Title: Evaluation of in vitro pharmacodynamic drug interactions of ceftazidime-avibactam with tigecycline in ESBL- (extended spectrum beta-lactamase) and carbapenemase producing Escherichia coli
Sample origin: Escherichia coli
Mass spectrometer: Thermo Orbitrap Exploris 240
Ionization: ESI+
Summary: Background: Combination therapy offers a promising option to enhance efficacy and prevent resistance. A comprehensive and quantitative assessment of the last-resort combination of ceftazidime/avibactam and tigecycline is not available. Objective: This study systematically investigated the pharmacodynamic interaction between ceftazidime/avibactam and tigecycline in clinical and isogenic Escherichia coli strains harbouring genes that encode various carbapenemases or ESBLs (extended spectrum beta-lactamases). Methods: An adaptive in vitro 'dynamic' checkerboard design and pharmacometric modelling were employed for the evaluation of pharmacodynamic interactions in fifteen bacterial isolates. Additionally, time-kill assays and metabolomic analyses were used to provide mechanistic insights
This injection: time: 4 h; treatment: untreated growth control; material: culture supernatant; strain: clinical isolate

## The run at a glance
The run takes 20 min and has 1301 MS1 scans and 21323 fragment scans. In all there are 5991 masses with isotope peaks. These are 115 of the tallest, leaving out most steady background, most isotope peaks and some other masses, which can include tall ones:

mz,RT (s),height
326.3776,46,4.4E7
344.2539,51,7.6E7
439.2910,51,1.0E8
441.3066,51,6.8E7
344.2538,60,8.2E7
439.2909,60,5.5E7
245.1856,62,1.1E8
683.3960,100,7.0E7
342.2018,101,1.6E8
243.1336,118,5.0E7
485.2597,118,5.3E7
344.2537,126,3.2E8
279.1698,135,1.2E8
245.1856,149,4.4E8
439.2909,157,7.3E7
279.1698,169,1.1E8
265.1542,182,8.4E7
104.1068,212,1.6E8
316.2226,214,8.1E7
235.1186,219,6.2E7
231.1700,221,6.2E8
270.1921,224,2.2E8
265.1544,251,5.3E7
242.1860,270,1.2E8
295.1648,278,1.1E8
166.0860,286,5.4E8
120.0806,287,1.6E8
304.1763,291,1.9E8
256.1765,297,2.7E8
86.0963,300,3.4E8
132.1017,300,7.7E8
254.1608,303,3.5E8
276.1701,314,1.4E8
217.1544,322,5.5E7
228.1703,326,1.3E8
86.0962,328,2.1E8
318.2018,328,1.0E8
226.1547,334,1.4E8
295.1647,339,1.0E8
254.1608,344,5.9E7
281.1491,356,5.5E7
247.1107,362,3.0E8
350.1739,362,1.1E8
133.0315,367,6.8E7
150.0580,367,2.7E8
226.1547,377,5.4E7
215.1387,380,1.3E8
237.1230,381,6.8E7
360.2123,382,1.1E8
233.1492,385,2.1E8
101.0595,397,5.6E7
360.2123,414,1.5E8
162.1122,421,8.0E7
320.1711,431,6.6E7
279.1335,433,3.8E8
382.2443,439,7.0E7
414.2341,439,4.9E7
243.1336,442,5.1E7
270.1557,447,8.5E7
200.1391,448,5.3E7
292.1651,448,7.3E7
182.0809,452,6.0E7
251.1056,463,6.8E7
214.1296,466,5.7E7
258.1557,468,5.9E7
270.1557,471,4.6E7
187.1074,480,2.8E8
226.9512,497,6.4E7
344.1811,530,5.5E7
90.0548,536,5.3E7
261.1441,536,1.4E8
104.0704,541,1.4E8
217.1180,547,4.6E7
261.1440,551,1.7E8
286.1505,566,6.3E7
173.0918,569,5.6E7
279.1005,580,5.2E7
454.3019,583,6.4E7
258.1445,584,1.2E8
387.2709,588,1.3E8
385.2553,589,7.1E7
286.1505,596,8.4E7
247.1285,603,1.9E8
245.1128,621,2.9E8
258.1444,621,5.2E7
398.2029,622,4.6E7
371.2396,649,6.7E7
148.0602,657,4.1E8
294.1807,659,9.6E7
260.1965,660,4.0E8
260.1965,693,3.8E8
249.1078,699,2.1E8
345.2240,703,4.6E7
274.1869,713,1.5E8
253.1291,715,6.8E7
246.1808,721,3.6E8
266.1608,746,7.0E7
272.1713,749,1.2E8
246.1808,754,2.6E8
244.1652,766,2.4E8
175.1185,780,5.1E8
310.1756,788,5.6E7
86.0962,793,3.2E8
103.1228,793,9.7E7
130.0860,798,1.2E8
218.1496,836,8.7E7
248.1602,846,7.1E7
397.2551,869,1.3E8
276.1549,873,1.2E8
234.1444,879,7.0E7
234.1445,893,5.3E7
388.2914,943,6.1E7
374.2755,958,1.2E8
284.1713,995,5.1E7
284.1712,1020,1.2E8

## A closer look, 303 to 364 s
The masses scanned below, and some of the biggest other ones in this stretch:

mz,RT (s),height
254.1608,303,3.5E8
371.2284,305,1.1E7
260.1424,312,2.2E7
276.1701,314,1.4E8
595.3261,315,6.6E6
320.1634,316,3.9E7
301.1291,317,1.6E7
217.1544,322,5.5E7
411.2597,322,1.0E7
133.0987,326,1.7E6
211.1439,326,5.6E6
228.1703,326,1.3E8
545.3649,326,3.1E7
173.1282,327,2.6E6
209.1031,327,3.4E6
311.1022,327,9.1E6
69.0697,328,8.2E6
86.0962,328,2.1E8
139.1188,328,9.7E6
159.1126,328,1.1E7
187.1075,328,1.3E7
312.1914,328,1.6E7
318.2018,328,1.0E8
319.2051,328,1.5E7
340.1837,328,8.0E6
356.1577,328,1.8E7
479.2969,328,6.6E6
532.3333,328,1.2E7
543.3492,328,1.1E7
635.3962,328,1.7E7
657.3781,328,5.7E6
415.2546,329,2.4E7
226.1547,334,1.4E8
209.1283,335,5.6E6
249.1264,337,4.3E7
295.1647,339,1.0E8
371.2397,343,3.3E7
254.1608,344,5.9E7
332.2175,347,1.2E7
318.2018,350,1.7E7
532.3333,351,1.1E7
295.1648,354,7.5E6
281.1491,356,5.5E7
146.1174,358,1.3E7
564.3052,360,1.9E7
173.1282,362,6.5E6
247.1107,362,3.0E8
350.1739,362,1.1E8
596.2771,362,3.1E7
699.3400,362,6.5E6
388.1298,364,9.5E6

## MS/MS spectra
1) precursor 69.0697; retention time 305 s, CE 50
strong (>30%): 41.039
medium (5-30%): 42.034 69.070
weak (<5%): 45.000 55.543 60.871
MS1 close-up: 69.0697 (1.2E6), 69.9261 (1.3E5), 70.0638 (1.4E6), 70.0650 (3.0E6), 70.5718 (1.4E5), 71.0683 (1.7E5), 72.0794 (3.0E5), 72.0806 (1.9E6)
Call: Ion formula probably C5H9+. (p = 0.85).
Peak assignments:
- 69.070 C5H9+ (precursor)
- 41.039 C3H5+ loss of C2H4

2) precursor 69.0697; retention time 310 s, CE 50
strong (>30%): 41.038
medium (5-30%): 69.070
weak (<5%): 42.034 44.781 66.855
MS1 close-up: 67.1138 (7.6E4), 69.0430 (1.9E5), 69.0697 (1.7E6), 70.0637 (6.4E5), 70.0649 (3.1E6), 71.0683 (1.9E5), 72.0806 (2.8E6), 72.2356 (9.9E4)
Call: Ion formula probably C5H9+. (p = 0.88).
Structure candidates for C5H10O [M+H-H2O]+, most likely first:
- 2-methyl-3-buten-2-ol, C=CC(C)(C)O 0.21
- PRENOL, CC(C)=CCO 0.04
- none of these 0.75
Peak assignments:
- 69.070 C5H9+ (precursor)
- 41.038 C3H5+ loss of C2H4

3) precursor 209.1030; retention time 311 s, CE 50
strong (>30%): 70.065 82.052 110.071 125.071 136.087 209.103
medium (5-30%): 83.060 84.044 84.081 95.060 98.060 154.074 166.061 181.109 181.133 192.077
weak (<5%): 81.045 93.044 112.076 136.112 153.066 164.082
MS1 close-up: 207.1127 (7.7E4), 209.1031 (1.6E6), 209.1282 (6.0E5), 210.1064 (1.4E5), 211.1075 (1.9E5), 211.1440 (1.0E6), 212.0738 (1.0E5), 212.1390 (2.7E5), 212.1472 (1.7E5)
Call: Ion formula C9H13N4O2+; adduct and structure open. (p = 0.99). Likely class: Carboxylic acids and derivatives.
Peak assignments:
- 209.103 C9H13N4O2+ (precursor)
- 192.077 C9H10N3O2+ loss of NH3
- 181.109 C8H13N4O+ loss of CO
- 166.061 C7H8N3O2+ loss of C2H5N
- 154.074 C7H10N2O2+•
- 153.066 C7H9N2O2+ loss of C2H4N2
- 136.087 C7H10N3+ loss of C2H3NO2
- 125.071 C6H9N2O+ loss of C3H4N2O
- 110.071 C5H8N3+ loss of C4H5NO2
- 98.060 C5H8NO+ loss of C4H5N3O
- 95.060 C5H7N2+ loss of C4H6N2O2
- 93.044 C5H5N2+ loss of C4H8N2O2
- 84.081 C5H10N+ loss of C4H3N3O2
- 84.044 C4H6NO+ loss of C5H7N3O
- 83.060 C4H7N2+ loss of C5H6N2O2
- 81.045 C4H5N2+ loss of C5H8N2O2
- 70.065 C4H8N+ loss of C5H5N3O2

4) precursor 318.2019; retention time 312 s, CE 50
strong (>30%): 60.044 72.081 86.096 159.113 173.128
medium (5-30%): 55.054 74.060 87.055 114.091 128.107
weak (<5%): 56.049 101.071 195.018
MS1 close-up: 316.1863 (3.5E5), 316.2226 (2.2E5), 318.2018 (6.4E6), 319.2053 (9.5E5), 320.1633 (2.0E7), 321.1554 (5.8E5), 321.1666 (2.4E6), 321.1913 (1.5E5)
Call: C14H28N3O5+; most likely C14H27N3O5 as [M+H]+. No structure assigned. (p = 1.00). Likely class: Carboxylic acids and derivatives.
Structure candidates for C14H27N3O5 [M+H]+, most likely first:
- Ser-Val-Leu, CC(C)CC(NC(=O)C(NC(=O)C(N)CO)C(C)C)C(=O)O 0.12
- Ser-Leu-Val, CC(C)CC(NC(=O)C(N)CO)C(=O)NC(C(=O)O)C(C)C 0.06
- Ser-Val-Ile, CCC(C)C(NC(=O)C(NC(=O)C(N)CO)C(C)C)C(=O)O 0.04
- none of these 0.78
Peak assignments:
- 173.128 C8H17N2O2+ loss of C6H11NO3
- 159.113 C7H15N2O2+ loss of C7H13NO3
- 128.107 C7H14NO+ loss of C7H14N2O4
- 114.091 C6H12NO+
- 87.055 C3H7N2O+
- 86.096 C5H12N+
- 74.060 C3H8NO+
- 72.081 C4H10N+
- 60.044 C2H6NO+
- 56.049 C3H6N+
- 55.054 C4H7+

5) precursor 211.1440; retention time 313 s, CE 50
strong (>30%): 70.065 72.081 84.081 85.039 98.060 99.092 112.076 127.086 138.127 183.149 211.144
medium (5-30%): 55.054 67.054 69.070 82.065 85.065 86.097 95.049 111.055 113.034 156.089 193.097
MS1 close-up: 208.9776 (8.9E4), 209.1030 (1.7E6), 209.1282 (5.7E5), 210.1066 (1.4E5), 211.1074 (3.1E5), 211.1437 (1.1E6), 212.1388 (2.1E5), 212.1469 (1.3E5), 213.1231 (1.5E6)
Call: C11H19N2O2+; most likely C11H18N2O2 as [M+H]+. No structure assigned. (p = 0.95). Likely class: Carboxylic acids and derivatives.
Peak assignments:
- 211.144 C11H19N2O2+ (precursor)
- 183.149 C10H19N2O+ loss of CO
- 138.127 C9H16N+ loss of C2H3NO2
- 127.086 C6H11N2O+ loss of C5H8O
- 113.034 C4H5N2O2+ loss of C7H14
- 112.076 C6H10NO+ loss of C5H9NO
- 111.055 C5H7N2O+ loss of C6H12O
- 99.092 C5H11N2+ loss of C6H8O2
- 98.060 C5H8NO+ loss of C6H11NO
- 95.049 C6H7O+ loss of C5H12N2O
- 86.097 C5H12N+ loss of C6H7NO2
- 85.065 C5H9O+ loss of C6H10N2O
- 85.039 C3H5N2O+ loss of C8H14O
- 84.081 C5H10N+ loss of C6H9NO2
- 82.065 C5H8N+ loss of C6H11NO2
- 72.081 C4H10N+ loss of C7H9NO2
- 70.065 C4H8N+ loss of C7H11NO2
- 69.070 C5H9+ loss of C6H10N2O2
- 67.054 C5H7+ loss of C6H12N2O2
- 55.054 C4H7+ loss of C7H12N2O2

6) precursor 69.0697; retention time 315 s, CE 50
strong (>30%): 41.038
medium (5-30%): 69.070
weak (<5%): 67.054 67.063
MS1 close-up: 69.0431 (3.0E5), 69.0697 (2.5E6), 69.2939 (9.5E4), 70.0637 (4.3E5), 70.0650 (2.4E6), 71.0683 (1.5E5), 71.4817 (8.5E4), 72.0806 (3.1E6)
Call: Ion formula C5H9+; adduct and structure open. (p = 0.92).
Structure candidates for C5H10O [M+H-H2O]+, most likely first:
- 2-methyl-3-buten-2-ol, C=CC(C)(C)O 0.16
- 1-methylcyclobutan-1-ol, CC1(O)CCC1 0.03
- none of these 0.81
Peak assignments:
- 41.038 C3H5+ loss of C2H4

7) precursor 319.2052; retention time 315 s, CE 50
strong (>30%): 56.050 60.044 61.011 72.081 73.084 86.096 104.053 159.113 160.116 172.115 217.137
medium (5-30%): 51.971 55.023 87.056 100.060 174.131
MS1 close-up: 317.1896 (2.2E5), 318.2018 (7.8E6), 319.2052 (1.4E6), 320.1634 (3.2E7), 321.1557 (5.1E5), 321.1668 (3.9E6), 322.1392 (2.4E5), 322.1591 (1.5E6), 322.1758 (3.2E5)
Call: C14H28N3O5+; most likely C14H27N3O5 as [M+H]+. No structure assigned. What was isolated is the M+1 isotope of that ion. (p = 0.90)

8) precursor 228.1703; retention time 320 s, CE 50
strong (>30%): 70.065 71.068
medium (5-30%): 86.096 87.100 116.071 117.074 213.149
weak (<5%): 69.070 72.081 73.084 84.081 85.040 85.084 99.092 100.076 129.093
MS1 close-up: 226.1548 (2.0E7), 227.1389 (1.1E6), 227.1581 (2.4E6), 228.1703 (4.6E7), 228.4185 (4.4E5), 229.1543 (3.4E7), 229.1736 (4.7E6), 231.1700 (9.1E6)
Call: Comes out with scan 5, and together they fit one molecule, C11H18N2O2, as [M+H]+ there and [M+NH4]+ here. The ion is then C11H22N3O2+.
Peak assignments:
- 116.071 C5H10NO2+ loss of C6H12N2
- 86.096 C5H12N+ loss of C6H10N2O2
- 70.065 C4H8N+ loss of C7H14N2O2

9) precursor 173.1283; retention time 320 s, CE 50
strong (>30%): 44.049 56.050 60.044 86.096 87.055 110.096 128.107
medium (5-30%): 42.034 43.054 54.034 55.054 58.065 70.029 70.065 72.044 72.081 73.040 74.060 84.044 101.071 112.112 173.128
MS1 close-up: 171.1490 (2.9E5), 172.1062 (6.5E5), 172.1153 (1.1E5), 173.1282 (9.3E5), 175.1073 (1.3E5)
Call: C8H17N2O2+; most likely C8H16N2O2 as [M+H]+. No structure assigned. (p = 0.71).
Peak assignments:
- 173.128 C8H17N2O2+ (precursor)
- 128.107 C7H14NO+ loss of CH3NO
- 112.112 C7H14N+ loss of CH3NO2
- 110.096 C7H12N+ loss of CH5NO2
- 101.071 C4H9N2O+ loss of C4H8O
- 87.055 C3H7N2O+ loss of C5H10O
- 86.096 C5H12N+ loss of C3H5NO2
- 84.044 C4H6NO+ loss of C4H11NO
- 74.060 C3H8NO+ loss of C5H9NO
- 73.040 C2H5N2O+ loss of C6H12O
- 72.081 C4H10N+ loss of C4H7NO2
- 72.044 C3H6NO+ loss of C5H11NO
- 70.065 C4H8N+ loss of C4H9NO2
- 70.029 C3H4NO+ loss of C5H13NO
- 60.044 C2H6NO+ loss of C6H11NO
- 58.065 C3H8N+ loss of C5H9NO2
- 56.050 C3H6N+ loss of C5H11NO2
- 55.054 C4H7+ loss of C4H10N2O2
- 54.034 C3H4N+ loss of C5H13NO2
- 44.049 C2H6N+ loss of C6H11NO2
- 43.054 C3H7+ loss of C5H10N2O2
- 42.034 C2H4N+ loss of C6H13NO2

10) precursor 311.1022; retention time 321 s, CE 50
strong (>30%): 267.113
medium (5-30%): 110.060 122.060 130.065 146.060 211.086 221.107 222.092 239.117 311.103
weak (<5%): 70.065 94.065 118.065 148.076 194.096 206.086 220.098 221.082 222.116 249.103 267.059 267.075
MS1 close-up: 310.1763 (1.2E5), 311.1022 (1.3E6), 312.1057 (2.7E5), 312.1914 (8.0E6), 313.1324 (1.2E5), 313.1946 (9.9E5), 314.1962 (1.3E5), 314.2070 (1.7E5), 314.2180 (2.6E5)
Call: C17H15N2O4+; most likely C17H14N2O4 as [M+H]+. No structure assigned. (p = 0.73).
Peak assignments:
- 311.103 C17H15N2O4+ (precursor)
- 267.113 C16H15N2O2+ loss of CO2
- 239.117 C15H15N2O+ loss of C2O3
- 221.107 C15H13N2+ loss of C2H2O4
- 211.086 C13H11N2O+ loss of C4H4O3
- 194.096 C14H12N+ loss of C3H3NO4
- 146.060 C9H8NO+ loss of C8H7NO3
- 130.065 C9H8N+ loss of C8H7NO4
- 122.060 C7H8NO+ loss of C10H7NO3
- 110.060 C6H8NO+
- 94.065 C6H8N+

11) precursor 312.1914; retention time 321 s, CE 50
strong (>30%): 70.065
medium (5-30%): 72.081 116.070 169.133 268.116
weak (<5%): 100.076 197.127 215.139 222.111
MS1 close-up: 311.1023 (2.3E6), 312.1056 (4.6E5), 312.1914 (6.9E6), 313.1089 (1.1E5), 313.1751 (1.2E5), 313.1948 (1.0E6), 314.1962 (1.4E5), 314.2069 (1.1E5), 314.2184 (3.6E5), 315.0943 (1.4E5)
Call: [M+H]+ of C15H25N3O4; a weak lead is Pro-Val-Pro, CC(C)C(NC(=O)C1CCCN1)C(=O)N1CCCC1C(=O)O or something close to it. (p = 0.64).
Peak assignments:
- 169.133 C9H17N2O+ loss of C6H9NO3
- 116.070 C5H10NO2+ loss of C10H16N2O2
- 72.081 C4H10N+
- 70.065 C4H8N+

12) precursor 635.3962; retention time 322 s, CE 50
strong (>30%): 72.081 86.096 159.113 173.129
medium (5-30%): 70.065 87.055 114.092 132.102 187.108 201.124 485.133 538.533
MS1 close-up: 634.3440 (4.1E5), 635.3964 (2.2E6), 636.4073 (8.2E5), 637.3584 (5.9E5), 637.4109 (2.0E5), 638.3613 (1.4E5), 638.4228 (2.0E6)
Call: Appears at about the same time as scan 4, and together they fit one molecule, C14H27N3O5, as [M+H]+ there and [2M+H]+ here. That would make the ion C28H55N6O10+.
Peak assignments:
- 187.108 C8H15N2O3+
- 173.129 C8H17N2O2+
- 159.113 C7H15N2O2+
- 132.102 C6H14NO2+
- 114.092 C6H12NO+
- 87.055 C3H7N2O+
- 86.096 C5H12N+
- 72.081 C4H10N+
- 70.065 C4H8N+

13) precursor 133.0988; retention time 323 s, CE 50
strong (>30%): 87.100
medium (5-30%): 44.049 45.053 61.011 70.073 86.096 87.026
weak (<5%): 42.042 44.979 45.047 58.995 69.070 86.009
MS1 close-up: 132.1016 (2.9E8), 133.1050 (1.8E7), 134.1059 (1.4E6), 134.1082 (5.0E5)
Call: Fragments with one fitting formula: 86.096 C5H12N+, 44.049 C2H6N+. Commonly read as 86.096 (leucine or isoleucine immonium), though other structures fit. No confident formula. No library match. The spectrum may be mixed.

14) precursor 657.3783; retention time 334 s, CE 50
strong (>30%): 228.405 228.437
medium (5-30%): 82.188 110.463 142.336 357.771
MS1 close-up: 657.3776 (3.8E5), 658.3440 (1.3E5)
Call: This mass peaks at the same time as that of scan 4, and the two masses fit one molecule, C14H27N3O5, as [M+H]+ there and [2M+Na]+ here. That would make the ion C28H54N6NaO10+.

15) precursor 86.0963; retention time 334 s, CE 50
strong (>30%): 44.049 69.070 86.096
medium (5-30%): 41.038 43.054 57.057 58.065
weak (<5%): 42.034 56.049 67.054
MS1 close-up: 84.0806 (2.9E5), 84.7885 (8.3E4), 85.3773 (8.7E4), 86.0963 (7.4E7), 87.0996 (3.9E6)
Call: Ion formula C5H12N+; adduct and structure open. (p = 1.00).
Peak assignments:
- 86.096 C5H12N+ (precursor)
- 69.070 C5H9+ loss of NH3
- 58.065 C3H8N+ loss of C2H4
- 44.049 C2H6N+ loss of C3H6
- 43.054 C3H7+ loss of C2H5N
- 41.038 C3H5+ loss of C2H7N

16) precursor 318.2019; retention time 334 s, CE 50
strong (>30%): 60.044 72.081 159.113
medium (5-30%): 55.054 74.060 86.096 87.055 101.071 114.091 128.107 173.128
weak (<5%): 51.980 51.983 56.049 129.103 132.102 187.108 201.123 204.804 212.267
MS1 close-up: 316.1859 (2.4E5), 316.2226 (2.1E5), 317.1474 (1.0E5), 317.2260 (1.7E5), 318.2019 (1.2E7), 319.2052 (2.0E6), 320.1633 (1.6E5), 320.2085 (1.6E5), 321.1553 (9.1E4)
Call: C14H28N3O5+; most likely C14H27N3O5 as [M+H]+. No structure assigned. (p = 1.00). Likely class: Carboxylic acids and derivatives.
Structure candidates for C14H27N3O5 [M+H]+, most likely first:
- Ser-Val-Leu, CC(C)CC(NC(=O)C(NC(=O)C(N)CO)C(C)C)C(=O)O 0.12
- Ser-Leu-Val, CC(C)CC(NC(=O)C(N)CO)C(=O)NC(C(=O)O)C(C)C 0.06
- Ser-Val-Ile, CCC(C)C(NC(=O)C(NC(=O)C(N)CO)C(C)C)C(=O)O 0.04
- none of these 0.78
Peak assignments:
- 201.123 C9H17N2O3+ loss of C5H11NO2
- 173.128 C8H17N2O2+ loss of C6H11NO3
- 159.113 C7H15N2O2+ loss of C7H13NO3
- 128.107 C7H14NO+ loss of C7H14N2O4
- 114.091 C6H12NO+
- 101.071 C4H9N2O+
- 87.055 C3H7N2O+
- 86.096 C5H12N+
- 74.060 C3H8NO+
- 72.081 C4H10N+
- 60.044 C2H6NO+
- 56.049 C3H6N+
- 55.054 C4H7+

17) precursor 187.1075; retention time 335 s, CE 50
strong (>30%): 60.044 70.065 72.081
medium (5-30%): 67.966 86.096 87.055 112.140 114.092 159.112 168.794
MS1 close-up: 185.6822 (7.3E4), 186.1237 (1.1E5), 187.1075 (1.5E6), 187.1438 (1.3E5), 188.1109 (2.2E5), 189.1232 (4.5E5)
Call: Ion formula C8H15N2O3+; adduct and structure open. (p = 1.00). Likely class: Carboxylic acids and derivatives.
Structure candidates for C8H14N2O3 [M+H]+, most likely first:
- 3-(hydroxymethyl)-6-propan-2-ylpiperazine-2,5-dione, CC(C)C1NC(=O)C(CO)NC1=O 0.33
- none of these 0.67
Peak assignments:
- 159.112 C7H15N2O2+ loss of CO
- 114.092 C6H12NO+ loss of C2H3NO2
- 87.055 C3H7N2O+ loss of C5H8O2
- 86.096 C5H12N+ loss of C3H3NO3
- 72.081 C4H10N+ loss of C4H5NO3
- 70.065 C4H8N+ loss of C4H7NO3
- 60.044 C2H6NO+ loss of C6H9NO2

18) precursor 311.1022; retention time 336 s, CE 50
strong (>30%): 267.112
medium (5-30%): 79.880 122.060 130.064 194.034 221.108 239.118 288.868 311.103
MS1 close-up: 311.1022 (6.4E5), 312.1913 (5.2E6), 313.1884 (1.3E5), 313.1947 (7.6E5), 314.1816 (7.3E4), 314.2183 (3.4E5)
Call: Ion formula C17H15N2O4+; adduct and structure open. (p = 0.99).
Peak assignments:
- 311.103 C17H15N2O4+ (precursor)
- 267.112 C16H15N2O2+ loss of CO2
- 239.118 C15H15N2O+ loss of C2O3
- 221.108 C15H13N2+ loss of C2H2O4
- 130.064 C9H8N+ loss of C8H7NO4
- 122.060 C7H8NO+ loss of C10H7NO3

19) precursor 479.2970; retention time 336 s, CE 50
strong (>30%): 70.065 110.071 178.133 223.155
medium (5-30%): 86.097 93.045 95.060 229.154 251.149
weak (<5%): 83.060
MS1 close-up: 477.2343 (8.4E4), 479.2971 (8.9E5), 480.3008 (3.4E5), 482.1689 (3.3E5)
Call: Ion formula C23H39N6O5+; adduct and structure open. (p = 1.00). Likely class: Polypeptides.
Peak assignments:
- 251.149 C12H19N4O2+
- 229.154 C11H21N2O3+
- 223.155 C11H19N4O+
- 178.133 C10H16N3+
- 110.071 C5H8N3+
- 95.060 C5H7N2+
- 93.045 C5H5N2+
- 86.097 C5H12N+
- 83.060 C4H7N2+
- 70.065 C4H8N+

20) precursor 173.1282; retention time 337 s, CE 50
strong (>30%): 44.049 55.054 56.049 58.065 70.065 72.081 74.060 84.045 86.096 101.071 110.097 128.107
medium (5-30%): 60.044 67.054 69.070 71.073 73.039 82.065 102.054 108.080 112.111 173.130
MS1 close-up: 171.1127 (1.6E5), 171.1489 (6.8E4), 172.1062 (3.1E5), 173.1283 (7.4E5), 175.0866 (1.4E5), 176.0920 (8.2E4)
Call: Ion formula C8H17N2O2+; adduct and structure open. (p = 0.99).
Peak assignments:
- 173.130 C8H17N2O2+ (precursor)
- 128.107 C7H14NO+ loss of CH3NO
- 112.111 C7H14N+ loss of CH3NO2
- 110.097 C7H12N+ loss of CH5NO2
- 108.080 C7H10N+
- 102.054 C4H8NO2+ loss of C4H9N
- 101.071 C4H9N2O+ loss of C4H8O
- 86.096 C5H12N+ loss of C3H5NO2
- 84.045 C4H6NO+ loss of C4H11NO
- 82.065 C5H8N+ loss of C3H9NO2
- 74.060 C3H8NO+ loss of C5H9NO
- 73.039 C2H5N2O+ loss of C6H12O
- 72.081 C4H10N+ loss of C4H7NO2
- 70.065 C4H8N+ loss of C4H9NO2
- 69.070 C5H9+ loss of C3H8N2O2
- 67.054 C5H7+ loss of C3H10N2O2
- 60.044 C2H6NO+ loss of C6H11NO
- 58.065 C3H8N+ loss of C5H9NO2
- 56.049 C3H6N+ loss of C5H11NO2
- 55.054 C4H7+ loss of C4H10N2O2
- 44.049 C2H6N+ loss of C6H11NO2

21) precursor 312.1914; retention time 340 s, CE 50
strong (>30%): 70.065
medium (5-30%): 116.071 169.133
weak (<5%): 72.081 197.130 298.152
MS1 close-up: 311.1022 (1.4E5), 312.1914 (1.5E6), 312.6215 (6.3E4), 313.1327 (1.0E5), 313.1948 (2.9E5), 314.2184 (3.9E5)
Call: [M+H]+ of C15H25N3O4; a weak lead is Pro-Val-Pro, CC(C)C(NC(=O)C1CCCN1)C(=O)N1CCCC1C(=O)O or something close to it. (p = 0.64).
Peak assignments:
- 169.133 C9H17N2O+ loss of C6H9NO3
- 116.071 C5H10NO2+ loss of C10H16N2O2
- 70.065 C4H8N+

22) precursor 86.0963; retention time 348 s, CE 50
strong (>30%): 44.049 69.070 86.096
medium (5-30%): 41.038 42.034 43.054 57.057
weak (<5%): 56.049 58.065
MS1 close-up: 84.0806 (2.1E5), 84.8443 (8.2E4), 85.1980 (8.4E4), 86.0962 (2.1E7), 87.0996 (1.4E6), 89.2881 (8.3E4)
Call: Ion formula C5H12N+; adduct and structure open. (p = 1.00).
Peak assignments:
- 86.096 C5H12N+ (precursor)
- 69.070 C5H9+ loss of NH3
- 44.049 C2H6N+ loss of C3H6
- 43.054 C3H7+ loss of C2H5N
- 42.034 C2H4N+ loss of C3H8
- 41.038 C3H5+ loss of C2H7N

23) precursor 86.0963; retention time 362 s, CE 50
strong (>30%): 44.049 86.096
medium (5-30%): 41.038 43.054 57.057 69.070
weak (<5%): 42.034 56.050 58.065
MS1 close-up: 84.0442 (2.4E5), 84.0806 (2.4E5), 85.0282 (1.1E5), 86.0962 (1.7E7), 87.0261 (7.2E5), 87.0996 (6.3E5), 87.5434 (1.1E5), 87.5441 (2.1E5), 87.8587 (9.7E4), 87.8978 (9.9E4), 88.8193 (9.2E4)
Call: Ion formula C5H12N+; adduct and structure open. (p = 1.00).
Peak assignments:
- 86.096 C5H12N+ (precursor)
- 69.070 C5H9+ loss of NH3
- 44.049 C2H6N+ loss of C3H6
- 43.054 C3H7+ loss of C2H5N
- 42.034 C2H4N+ loss of C3H8
- 41.038 C3H5+ loss of C2H7N

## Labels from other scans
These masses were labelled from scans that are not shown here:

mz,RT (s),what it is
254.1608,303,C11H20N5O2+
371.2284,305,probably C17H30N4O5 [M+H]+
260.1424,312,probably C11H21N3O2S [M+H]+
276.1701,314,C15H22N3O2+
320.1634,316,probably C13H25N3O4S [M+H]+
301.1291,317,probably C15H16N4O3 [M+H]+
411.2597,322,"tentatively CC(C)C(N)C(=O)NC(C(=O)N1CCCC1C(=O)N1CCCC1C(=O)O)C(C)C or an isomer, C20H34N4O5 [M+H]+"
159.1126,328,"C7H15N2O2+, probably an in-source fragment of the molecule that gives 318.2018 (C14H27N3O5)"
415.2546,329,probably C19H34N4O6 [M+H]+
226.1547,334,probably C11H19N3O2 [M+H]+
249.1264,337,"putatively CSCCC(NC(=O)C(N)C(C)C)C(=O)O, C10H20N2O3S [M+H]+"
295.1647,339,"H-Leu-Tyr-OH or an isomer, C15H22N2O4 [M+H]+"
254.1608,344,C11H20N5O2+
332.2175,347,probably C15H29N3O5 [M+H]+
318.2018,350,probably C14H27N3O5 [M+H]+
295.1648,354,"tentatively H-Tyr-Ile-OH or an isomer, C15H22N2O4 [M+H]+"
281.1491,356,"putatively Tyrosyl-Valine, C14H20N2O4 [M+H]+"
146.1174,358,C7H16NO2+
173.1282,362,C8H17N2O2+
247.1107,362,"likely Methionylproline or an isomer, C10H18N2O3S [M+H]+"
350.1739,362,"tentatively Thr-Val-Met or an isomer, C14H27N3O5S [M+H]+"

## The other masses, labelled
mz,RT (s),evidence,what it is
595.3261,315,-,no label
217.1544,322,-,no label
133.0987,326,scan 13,no label
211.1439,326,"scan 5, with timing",probably [M+H-NH3]+ of the molecule that gives 228.1703 (C11H21N3O2)
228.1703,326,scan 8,probably C11H21N3O2 [M+H]+
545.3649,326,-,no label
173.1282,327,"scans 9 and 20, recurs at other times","probably C8H16N2O2 [M+H]+ (perhaps background, or a peak's tail)"
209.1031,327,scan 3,C9H13N4O2+
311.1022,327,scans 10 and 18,probably C17H14N2O4 [M+H]+
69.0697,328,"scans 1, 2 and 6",tentatively C5H9+
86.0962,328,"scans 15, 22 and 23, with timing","C5H12N+, probably an in-source fragment of the molecule that gives 228.1703 (C11H21N3O2)"
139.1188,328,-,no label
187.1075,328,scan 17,C8H15N2O3+
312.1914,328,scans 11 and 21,"tentatively Pro-Val-Pro or an isomer, C15H25N3O4 [M+H]+"
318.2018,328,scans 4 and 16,probably C14H27N3O5 [M+H]+
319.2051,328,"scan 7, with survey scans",probably an isotope peak of 318.2018
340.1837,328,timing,probably [M+Na]+ of the molecule that gives 318.2018 (C14H27N3O5)
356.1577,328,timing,probably [M+K]+ of the molecule that gives 318.2018 (C14H27N3O5)
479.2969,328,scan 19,C23H39N6O5+
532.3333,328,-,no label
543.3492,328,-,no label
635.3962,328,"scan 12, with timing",probably [2M+H]+ of the molecule that gives 318.2018 (C14H27N3O5)
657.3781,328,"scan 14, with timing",probably [2M+Na]+ of the molecule that gives 318.2018 (C14H27N3O5)
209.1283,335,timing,probably [M+H-NH3]+ of the molecule that gives 226.1547 (C11H19N3O2)
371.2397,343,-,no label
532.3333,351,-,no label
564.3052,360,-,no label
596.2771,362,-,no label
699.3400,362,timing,probably [2M+H]+ of the molecule that gives 350.1739 (tentatively Thr-Val-Met or an isomer)
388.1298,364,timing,probably [M+K]+ of the molecule that gives 350.1739 (tentatively Thr-Val-Met or an isomer)

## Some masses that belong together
- At 326 s, 3 masses probably come from one molecule, C11H21N3O2: 228.1703 [M+H]+, 211.1439 [M+H-NH3]+ and 86.0962 fragment.
- At 328 s, 6 masses probably come from one molecule, C14H27N3O5: 318.2018 [M+H]+, 340.1837 [M+Na]+, 356.1577 [M+K]+, 635.3962 [2M+H]+, 657.3781 [2M+Na]+ and 159.1126 fragment.
- At 334 s, 2 masses probably come from one molecule, C11H19N3O2: 226.1547 [M+H]+ and 209.1283 [M+H-NH3]+.
- At 362 s, 3 masses probably come from one molecule, tentatively Thr-Val-Met or an isomer (C14H27N3O5S): 350.1739 [M+H]+, 388.1298 [M+K]+ and 699.3400 [2M+H]+.